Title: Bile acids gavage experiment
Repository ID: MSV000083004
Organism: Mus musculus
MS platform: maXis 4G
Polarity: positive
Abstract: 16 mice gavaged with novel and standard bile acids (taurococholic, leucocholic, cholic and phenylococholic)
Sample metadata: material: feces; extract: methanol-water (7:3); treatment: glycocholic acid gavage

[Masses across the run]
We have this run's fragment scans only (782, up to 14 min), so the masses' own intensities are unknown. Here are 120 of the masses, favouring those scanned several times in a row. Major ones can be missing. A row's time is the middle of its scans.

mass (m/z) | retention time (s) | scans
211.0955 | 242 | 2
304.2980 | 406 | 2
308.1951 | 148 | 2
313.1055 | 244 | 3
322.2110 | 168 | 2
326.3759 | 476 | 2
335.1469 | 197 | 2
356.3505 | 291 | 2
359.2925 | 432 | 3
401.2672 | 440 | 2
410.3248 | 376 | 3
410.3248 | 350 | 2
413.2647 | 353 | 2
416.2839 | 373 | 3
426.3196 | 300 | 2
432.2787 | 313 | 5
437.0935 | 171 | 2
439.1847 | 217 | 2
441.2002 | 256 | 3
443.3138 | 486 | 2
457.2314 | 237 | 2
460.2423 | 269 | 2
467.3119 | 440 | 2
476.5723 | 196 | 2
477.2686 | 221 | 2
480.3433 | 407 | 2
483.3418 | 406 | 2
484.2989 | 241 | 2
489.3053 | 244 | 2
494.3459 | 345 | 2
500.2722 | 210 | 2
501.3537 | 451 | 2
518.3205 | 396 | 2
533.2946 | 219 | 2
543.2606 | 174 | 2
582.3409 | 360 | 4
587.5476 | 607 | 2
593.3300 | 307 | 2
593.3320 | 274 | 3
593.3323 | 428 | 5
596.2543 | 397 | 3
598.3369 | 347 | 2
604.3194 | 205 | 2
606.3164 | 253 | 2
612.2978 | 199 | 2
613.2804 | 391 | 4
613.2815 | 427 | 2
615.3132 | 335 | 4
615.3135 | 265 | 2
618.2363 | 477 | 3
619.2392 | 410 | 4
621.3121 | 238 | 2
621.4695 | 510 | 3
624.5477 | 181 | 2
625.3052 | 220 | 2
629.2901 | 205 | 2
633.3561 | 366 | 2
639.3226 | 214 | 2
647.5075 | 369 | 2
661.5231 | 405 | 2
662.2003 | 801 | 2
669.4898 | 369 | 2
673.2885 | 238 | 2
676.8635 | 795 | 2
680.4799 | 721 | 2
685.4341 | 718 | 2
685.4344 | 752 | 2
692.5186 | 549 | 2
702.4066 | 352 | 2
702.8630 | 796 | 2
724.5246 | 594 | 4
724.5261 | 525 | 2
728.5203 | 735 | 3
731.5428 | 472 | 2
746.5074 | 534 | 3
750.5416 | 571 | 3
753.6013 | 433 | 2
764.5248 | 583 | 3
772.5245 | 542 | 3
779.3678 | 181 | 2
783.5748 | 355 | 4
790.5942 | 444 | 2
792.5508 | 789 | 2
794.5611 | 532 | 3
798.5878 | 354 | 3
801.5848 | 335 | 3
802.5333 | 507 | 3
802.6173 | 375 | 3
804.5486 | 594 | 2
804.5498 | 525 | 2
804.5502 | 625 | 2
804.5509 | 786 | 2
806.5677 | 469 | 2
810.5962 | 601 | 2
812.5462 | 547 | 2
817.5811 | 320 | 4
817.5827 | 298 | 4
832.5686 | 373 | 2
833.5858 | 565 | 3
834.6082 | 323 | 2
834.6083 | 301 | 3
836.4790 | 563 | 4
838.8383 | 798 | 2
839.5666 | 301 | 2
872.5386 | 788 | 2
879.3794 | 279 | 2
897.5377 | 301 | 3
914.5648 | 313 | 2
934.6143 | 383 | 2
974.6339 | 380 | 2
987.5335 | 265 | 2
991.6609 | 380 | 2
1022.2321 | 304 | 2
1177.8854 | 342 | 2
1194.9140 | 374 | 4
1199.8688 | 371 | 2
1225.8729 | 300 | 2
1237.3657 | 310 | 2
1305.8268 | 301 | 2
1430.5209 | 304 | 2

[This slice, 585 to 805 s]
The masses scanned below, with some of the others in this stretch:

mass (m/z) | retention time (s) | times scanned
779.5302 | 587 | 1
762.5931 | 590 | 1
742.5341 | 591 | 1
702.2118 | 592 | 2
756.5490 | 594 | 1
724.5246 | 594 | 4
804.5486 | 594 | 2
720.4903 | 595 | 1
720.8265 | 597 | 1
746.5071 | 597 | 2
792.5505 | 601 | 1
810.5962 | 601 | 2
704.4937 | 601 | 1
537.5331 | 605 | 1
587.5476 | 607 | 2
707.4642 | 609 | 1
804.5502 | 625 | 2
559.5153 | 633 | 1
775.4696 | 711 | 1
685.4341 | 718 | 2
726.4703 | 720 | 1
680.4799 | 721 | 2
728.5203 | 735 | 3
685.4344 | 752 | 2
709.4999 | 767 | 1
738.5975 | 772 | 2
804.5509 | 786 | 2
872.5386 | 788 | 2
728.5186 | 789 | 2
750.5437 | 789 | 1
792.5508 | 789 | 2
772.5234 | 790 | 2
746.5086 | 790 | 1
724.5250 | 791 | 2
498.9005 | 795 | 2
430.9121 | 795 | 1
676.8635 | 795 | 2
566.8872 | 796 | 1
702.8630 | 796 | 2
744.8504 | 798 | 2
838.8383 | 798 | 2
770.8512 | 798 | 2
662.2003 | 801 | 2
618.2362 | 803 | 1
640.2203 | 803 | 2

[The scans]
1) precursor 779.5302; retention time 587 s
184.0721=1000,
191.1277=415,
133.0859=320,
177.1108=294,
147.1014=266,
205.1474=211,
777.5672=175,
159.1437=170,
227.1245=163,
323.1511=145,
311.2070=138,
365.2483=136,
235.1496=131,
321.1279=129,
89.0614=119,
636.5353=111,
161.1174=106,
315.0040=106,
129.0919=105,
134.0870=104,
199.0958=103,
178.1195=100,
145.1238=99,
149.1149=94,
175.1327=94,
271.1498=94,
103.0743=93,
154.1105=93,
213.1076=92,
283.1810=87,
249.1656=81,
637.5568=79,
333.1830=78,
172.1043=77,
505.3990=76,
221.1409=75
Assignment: Low-mass fragments fit 145.1238 C8H17O2+, 129.0919 C7H13O2+.

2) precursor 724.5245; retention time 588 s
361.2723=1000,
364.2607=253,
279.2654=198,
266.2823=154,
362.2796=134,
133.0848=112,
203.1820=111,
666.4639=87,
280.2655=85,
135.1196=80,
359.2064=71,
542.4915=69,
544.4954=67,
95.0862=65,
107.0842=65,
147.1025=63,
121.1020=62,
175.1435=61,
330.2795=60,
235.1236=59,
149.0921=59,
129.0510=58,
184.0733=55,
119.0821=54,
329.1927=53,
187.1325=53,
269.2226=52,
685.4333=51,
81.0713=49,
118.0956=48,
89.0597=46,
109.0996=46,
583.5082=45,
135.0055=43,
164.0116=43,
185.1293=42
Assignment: The ion is C41H75NO7P+. Confidence 1.00. Class: Glycerophospholipids.
Assigned peaks: 95.0862: C7H11+ | 121.1020: C9H13+ | 147.1025: C7H15O3+ | 164.0116: C4H7NO4P+ | 184.0733: C5H15NO4P+ | 187.1325: C10H19O3+ | 280.2655: C18H34NO+ | 329.1927: C24H25O+ | 330.2795: C22H36NO+ | 361.2723: C23H37O3+ | 362.2796: C19H41NO3P+ | 364.2607: C18H39NO4P+ | 583.5082: C39H67O3+ (loss of C2H8NO4P)

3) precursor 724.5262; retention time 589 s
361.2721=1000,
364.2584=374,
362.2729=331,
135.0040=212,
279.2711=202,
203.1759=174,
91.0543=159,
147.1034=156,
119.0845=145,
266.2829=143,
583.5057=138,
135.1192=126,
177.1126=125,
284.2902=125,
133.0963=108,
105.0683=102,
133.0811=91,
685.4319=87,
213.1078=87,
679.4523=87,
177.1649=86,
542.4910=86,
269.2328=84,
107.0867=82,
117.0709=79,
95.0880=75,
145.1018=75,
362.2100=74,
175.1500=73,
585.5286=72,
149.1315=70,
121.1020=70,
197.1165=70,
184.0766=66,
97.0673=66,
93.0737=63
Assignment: The ion is C41H75NO7P+. Confidence 0.97. Class: Glycerophospholipids.
Assigned peaks: 91.0543: C7H7+ | 107.0867: C8H11+ | 117.0709: C9H9+ | 119.0845: C9H11+ | 121.1020: C9H13+ | 145.1018: C11H13+ | 147.1034: C10H13N+• | 149.1315: C11H17+ | 177.1649: C13H21+ | 184.0766: C12H10NO+ | 197.1165: C11H17O3+ | 266.2829: C18H36N+ | 361.2721: C23H37O3+ | 583.5057: C39H67O3+ (loss of C2H8NO4P) | 585.5286: C39H69O3+ (loss of C2H6NO4P)

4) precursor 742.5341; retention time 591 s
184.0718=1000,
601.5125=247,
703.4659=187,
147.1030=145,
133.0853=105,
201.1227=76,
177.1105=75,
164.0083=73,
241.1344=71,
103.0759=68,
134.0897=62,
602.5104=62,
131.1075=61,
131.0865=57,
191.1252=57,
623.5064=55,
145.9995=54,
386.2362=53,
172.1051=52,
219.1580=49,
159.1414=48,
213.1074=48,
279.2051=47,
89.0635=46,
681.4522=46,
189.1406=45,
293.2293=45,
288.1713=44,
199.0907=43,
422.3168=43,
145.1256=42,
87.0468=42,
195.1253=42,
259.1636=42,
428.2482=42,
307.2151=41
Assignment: Best ion formula, uncertain: C41H77NO8P+.

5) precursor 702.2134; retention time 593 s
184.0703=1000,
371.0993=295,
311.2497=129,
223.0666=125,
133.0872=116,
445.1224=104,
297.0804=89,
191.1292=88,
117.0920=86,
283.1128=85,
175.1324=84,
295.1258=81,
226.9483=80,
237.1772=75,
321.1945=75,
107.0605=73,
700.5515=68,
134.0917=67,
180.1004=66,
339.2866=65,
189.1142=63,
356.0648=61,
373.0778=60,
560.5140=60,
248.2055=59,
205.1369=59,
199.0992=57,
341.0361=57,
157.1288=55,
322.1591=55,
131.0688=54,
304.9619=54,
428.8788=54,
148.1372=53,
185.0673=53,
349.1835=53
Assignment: Likely siloxane background ion. A better scan would help confirm this. Confidence 0.91.

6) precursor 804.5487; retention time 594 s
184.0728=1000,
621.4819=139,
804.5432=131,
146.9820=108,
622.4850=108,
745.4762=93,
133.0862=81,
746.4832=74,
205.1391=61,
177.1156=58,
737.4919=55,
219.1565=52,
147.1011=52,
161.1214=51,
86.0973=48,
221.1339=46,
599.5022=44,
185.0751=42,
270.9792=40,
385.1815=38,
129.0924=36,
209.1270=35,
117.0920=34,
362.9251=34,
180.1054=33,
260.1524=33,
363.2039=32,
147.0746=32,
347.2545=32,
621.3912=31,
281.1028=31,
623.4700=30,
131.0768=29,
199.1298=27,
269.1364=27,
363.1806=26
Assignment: Likely the lipid PC 38:7 (C46H78NO8P, [M+H]+). Confidence 0.87.
Assigned peaks: 86.0973: C5H12N+ | 147.1011: C7H15O3+ | 184.0728: C5H15NO4P+ | 221.1339: C17H17+ | 599.5022: C39H67O4+ | 737.4919: C45H70O6P+ | 745.4762: C43H70O8P+ (loss of C3H9N)

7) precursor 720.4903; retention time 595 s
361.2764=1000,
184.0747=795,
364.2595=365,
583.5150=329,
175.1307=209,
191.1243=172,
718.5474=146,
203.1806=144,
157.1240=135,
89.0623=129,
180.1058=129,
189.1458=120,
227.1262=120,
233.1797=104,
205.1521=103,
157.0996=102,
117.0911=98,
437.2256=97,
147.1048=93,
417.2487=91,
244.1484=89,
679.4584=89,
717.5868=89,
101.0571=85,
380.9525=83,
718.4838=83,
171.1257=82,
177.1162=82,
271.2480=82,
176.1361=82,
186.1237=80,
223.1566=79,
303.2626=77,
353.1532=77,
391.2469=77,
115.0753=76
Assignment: Best ion formula, uncertain: C41H71NO7P+. Confidence 0.58. Class: Glycerophospholipids.
Assigned peaks: 115.0753: C6H11O2+ | 117.0911: C6H13O2+ | 203.1806: C15H23+ | 364.2595: C18H39NO4P+

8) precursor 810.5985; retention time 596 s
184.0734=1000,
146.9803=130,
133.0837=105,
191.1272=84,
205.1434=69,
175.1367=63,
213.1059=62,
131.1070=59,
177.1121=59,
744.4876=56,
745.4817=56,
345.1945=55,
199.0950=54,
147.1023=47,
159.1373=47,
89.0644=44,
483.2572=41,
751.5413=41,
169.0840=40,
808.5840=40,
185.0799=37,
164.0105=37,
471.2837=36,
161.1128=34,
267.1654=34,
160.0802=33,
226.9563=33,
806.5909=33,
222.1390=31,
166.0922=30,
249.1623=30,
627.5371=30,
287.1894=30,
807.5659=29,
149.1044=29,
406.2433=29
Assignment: Likely the lipid PC 38:4 (C46H84NO8P, [M+H]+). Confidence 0.83.
Assigned peaks: 131.1070: C7H15O2+ | 147.1023: C7H15O3+ | 159.1373: C9H19O2+ | 184.0734: C5H15NO4P+ | 191.1272: C9H19O4+ | 205.1434: C10H21O4+

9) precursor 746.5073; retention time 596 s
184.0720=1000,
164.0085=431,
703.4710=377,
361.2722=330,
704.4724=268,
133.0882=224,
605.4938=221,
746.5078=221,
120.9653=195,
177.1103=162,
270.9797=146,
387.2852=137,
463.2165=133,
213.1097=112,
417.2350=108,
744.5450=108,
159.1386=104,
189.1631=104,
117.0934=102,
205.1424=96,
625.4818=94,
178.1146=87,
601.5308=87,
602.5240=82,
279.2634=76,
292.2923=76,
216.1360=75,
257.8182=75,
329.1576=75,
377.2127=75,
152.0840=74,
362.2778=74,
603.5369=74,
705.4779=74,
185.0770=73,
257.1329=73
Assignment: The ion is C41H74NNaO7P+. Confidence 0.94. Class: Glycerophospholipids. Another ion of the same compound would help confirm this.
Assigned peaks: 159.1386: C9H19O2+ | 164.0085: C2H8NNaO4P+ | 205.1424: C10H21O4+ | 213.1097: C9H18NaO4+ | 216.1360: C12H19NNaO+ | 257.1329: C20H17+ | 377.2127: C25H29O3+ | 387.2852: C23H40NaO3+ | 417.2350: C19H39NaO6P+ | 703.4710: C39H69NaO7P+ (loss of C2H5N) | 704.4724: C39H70NaO7P+• | 746.5078: C41H74NNaO7P+ precursor

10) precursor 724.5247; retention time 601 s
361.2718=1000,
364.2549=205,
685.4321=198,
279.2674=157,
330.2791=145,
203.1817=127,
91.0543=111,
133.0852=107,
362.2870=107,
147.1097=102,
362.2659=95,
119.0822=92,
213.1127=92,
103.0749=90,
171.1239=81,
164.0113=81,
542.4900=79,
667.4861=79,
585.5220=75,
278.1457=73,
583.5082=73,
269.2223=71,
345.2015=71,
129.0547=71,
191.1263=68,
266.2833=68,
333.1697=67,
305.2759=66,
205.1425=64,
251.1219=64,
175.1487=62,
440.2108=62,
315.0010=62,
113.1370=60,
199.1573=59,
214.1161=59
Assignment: A weak lead: PE O-36:5, C41H74NO7P, [M+H]+. Confidence 0.50.
Assigned peaks: 91.0543: C7H7+ | 103.0749: C5H11O2+ | 129.0547: C6H9O3+ | 164.0113: C4H7NO4P+ | 175.1487: C13H19+ | 205.1425: C10H21O4+ | 213.1127: C11H17O4+ | 266.2833: C18H36N+ | 279.2674: C19H35O+ | 330.2791: C22H36NO+ | 361.2718: C23H37O3+ | 362.2870: C26H36N+ | 583.5082: C39H67O3+ (loss of C2H8NO4P) | 585.5220: C39H69O3+ (loss of C2H6NO4P)

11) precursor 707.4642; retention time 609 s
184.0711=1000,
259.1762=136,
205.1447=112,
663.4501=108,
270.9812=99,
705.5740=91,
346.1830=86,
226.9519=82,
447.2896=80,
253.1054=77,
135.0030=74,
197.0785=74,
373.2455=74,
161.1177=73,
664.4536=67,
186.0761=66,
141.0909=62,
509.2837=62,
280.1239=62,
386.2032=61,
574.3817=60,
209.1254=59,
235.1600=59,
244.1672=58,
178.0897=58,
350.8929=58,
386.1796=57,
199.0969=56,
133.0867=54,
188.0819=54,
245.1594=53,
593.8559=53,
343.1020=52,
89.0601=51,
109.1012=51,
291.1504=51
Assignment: Low-mass fragments fit 109.1012 C8H13+, 89.0601 C4H9O2+.

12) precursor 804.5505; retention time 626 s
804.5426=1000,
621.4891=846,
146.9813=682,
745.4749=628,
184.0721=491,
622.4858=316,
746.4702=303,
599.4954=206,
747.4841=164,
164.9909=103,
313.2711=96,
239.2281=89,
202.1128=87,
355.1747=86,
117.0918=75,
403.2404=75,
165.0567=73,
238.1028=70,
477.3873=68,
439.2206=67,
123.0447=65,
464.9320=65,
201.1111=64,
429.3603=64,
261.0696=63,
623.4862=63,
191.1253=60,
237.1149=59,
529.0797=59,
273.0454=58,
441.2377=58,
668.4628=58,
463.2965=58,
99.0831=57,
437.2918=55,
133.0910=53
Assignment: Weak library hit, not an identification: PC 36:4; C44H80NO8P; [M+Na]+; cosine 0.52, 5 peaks. Low-mass fragments fit 117.0918 C6H13O2+.

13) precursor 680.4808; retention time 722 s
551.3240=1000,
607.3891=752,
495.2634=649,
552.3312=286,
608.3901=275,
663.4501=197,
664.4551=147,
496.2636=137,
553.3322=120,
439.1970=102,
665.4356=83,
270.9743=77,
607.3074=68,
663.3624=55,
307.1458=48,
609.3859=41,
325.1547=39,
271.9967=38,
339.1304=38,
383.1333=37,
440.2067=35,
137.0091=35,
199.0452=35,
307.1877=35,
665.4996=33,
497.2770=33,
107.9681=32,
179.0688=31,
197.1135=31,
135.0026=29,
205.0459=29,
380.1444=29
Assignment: Best ion formula, uncertain: C42H67NO4P+. Confidence 0.86. Class: Organic phosphoric acids and derivatives.
Assigned peaks: 307.1458: C17H24O3P+ | 495.2634: C30H40O4P+ (loss of C12H27N) | 496.2636: C29H39NO4P+ (loss of C13H28) | 607.3891: C38H56O4P+ (loss of C4H11N) | 663.4501: C42H64O4P+ (loss of NH3) | 664.4551: C41H63NO4P+ (loss of CH4)

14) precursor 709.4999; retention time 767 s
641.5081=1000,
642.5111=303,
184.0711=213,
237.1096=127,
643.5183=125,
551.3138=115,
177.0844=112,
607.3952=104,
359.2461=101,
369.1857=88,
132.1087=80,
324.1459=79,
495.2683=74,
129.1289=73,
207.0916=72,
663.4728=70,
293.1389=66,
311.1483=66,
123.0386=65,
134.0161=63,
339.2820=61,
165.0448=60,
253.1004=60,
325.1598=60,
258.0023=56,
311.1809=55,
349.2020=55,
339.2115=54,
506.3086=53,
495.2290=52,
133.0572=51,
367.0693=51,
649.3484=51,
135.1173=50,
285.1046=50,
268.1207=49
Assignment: Low-mass fragments fit 135.1173 C10H15+, 129.1289 C8H17O+.

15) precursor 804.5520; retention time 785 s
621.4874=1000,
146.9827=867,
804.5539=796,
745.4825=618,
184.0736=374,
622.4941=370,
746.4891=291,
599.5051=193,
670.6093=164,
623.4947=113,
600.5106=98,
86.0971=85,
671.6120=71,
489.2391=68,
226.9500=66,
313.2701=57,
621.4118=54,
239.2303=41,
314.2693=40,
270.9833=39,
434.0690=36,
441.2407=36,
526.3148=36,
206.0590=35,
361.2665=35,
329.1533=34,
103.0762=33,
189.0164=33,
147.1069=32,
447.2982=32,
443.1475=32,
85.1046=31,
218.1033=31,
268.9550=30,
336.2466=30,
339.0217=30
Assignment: The ion is C44H80NNaO8P+. Confidence 0.98. Class: Glycerophospholipids.
Assigned peaks: 86.0971: C5H12N+ | 146.9827: C2H5NaO4P+ | 314.2693: C18H36NO3+ | 489.2391: C25H39NaO6P+ | 745.4825: C41H71NaO8P+ (loss of C3H9N) | 746.4891: C41H72NaO8P+• | 804.5539: C44H80NNaO8P+ precursor

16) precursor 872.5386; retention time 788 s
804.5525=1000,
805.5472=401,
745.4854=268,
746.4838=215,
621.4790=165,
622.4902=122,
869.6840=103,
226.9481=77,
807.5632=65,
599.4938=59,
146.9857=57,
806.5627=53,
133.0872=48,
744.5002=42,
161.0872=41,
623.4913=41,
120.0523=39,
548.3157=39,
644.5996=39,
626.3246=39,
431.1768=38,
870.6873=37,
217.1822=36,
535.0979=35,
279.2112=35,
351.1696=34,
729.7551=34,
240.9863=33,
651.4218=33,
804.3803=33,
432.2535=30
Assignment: Best ion formula, uncertain: C47H80NNaO10P+. Another ion of the same compound would help confirm this. Confidence 0.58.

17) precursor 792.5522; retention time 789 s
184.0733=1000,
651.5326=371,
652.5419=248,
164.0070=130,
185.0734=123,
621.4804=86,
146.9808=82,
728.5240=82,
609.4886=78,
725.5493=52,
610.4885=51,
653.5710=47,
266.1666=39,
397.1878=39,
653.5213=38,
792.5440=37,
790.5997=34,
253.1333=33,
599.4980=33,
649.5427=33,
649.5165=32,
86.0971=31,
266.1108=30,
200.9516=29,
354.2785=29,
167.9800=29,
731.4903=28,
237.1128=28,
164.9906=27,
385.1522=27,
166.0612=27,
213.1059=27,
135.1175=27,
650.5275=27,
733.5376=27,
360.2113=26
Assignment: Best ion formula, uncertain: C45H79NO8P+. Confidence 0.83. Class: Glycerophospholipids.
Assigned peaks: 184.0733: C5H15NO4P+ | 652.5419: C39H75NO4P+ (loss of C6H4O4) | 725.5493: C42H78O7P+ (loss of C3HNO) | 728.5240: C40H75NO8P+ (loss of C5H4)

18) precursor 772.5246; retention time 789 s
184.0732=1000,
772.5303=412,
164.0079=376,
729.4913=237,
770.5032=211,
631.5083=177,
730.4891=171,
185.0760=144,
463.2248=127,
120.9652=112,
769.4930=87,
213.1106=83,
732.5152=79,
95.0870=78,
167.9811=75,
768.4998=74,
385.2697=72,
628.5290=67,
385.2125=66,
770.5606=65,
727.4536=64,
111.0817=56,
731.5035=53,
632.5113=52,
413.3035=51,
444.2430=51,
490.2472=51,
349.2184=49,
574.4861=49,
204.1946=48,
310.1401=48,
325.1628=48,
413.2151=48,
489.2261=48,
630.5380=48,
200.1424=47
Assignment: Best ion formula, uncertain: C45H75NO7P+. Confidence 0.56.
Assigned peaks: 111.0817: C7H11O+ | 184.0732: C5H15NO4P+ | 200.1424: C14H18N+ | 204.1946: C11H26NO2+ | 310.1401: C12H25NO6P+ | 349.2184: C24H29O2+ | 385.2125: C20H34O5P+ | 385.2697: C18H42O6P+ | 463.2248: C25H36O6P+ | 574.4861: C36H64NO4+ (loss of C9H11O3P) | 628.5290: C40H70NO4+ (loss of C5H5O3P) | 729.4913: C43H70O7P+ (loss of C2H5N) | 730.4891: C43H71O7P+• | 731.5035: C43H72O7P+ (loss of C2H3N) | 772.5303: C45H75NO7P+ precursor

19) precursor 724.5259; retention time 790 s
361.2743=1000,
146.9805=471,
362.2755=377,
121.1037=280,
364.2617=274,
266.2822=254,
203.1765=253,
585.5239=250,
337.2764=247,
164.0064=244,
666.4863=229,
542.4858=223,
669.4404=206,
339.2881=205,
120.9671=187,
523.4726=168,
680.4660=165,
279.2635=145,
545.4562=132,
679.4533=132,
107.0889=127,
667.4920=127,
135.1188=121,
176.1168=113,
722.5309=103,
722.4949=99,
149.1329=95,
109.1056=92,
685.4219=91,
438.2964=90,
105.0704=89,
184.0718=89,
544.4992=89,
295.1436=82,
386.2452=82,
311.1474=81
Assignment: The ion is C41H75NO7P+. Confidence 0.92. Class: Glycerophospholipids.
Assigned peaks: 105.0704: C8H9+ | 149.1329: C11H17+ | 339.2881: C21H39O3+ | 361.2743: C23H37O3+ | 386.2452: C20H37NO4P+ | 438.2964: C21H45NO6P+ | 523.4726: C33H63O4+ | 545.4562: C35H61O4+ (loss of C6H14NO3P) | 585.5239: C39H69O3+ (loss of C2H6NO4P) | 666.4863: C38H69NO6P+ (loss of C3H6O) | 667.4920: C38H70NO6P+• | 680.4660: C38H67NO7P+ (loss of C3H8)

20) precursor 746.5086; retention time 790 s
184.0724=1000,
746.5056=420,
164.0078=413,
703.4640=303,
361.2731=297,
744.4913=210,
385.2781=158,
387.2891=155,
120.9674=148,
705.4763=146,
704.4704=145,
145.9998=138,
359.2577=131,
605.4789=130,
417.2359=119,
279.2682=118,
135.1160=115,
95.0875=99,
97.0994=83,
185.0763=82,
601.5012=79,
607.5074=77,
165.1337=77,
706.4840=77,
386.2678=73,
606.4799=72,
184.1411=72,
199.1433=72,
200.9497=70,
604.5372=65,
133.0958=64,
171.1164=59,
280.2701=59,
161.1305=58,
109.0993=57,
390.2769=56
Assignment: Best ion formula, uncertain: C41H74NNaO7P+. Confidence 0.88. Class: Glycerophospholipids. Another ion of the same compound would help confirm this.
Assigned peaks: 135.1160: C10H15+ | 145.9998: C4H5NO3P+ | 164.0078: C2H8NNaO4P+ | 171.1164: C13H15+ | 417.2359: C19H39NaO6P+ | 703.4640: C39H69NaO7P+ (loss of C2H5N) | 705.4763: C38H69NNaO7P+• | 746.5056: C41H74NNaO7P+ precursor

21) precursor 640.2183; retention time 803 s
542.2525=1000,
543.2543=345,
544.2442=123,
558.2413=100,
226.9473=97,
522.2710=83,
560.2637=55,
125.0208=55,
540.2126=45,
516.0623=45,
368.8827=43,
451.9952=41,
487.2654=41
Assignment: Formula candidates: C28H43NNaO10S2+ 0.18.

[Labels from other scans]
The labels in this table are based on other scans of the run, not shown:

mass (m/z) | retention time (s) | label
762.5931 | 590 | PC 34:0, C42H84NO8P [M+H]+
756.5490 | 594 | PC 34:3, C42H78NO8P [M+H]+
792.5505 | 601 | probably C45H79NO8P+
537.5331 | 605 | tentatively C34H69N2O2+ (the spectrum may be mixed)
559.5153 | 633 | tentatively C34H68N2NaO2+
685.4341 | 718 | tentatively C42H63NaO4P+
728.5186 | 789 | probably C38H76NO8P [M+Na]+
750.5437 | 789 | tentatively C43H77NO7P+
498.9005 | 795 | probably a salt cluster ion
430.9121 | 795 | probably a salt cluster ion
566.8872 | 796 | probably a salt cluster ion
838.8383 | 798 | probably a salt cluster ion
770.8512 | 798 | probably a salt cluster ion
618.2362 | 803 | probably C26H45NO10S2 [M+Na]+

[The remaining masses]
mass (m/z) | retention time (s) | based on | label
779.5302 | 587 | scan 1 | unknown
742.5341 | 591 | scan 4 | tentatively C41H77NO8P+
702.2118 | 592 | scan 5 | probably a siloxane background ion
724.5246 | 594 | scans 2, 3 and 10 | tentatively PE O-36:5, C41H74NO7P [M+H]+
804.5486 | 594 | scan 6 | likely PC 38:7, C46H78NO8P [M+H]+
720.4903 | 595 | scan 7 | tentatively C41H71NO7P+
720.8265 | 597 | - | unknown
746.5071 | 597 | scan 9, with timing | probably [M+Na]+ of the molecule that gives 724.5246 (tentatively PE O-36:5)
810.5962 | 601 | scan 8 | likely PC 38:4, C46H84NO8P [M+H]+
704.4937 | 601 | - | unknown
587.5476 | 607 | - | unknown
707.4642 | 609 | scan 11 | unknown
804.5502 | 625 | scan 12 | unknown
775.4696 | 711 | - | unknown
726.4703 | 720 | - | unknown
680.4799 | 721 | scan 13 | tentatively C42H67NO4P+
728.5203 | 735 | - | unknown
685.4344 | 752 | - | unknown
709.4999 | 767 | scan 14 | unknown
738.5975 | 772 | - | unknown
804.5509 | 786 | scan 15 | C44H80NNaO8P+
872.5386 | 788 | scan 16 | tentatively C47H80NNaO10P+
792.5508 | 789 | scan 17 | tentatively C45H79NO8P+
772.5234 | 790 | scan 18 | tentatively C45H75NO7P+
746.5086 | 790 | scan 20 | tentatively C41H74NNaO7P+
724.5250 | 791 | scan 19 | C41H75NO7P+
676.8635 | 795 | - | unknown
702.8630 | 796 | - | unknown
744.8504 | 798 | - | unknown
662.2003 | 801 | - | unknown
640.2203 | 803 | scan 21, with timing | probably [M+2Na-H]+ of the molecule that gives 618.2362 (C26H45NO10S2)

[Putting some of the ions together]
- At 594 s, 2 masses probably come from one molecule, tentatively PE O-36:5 (C41H74NO7P): 724.5246 [M+H]+ and 746.5071 [M+Na]+.
- At 803 s, 2 masses probably come from one molecule, C26H45NO10S2: 618.2362 [M+Na]+ and 640.2203 [M+2Na-H]+.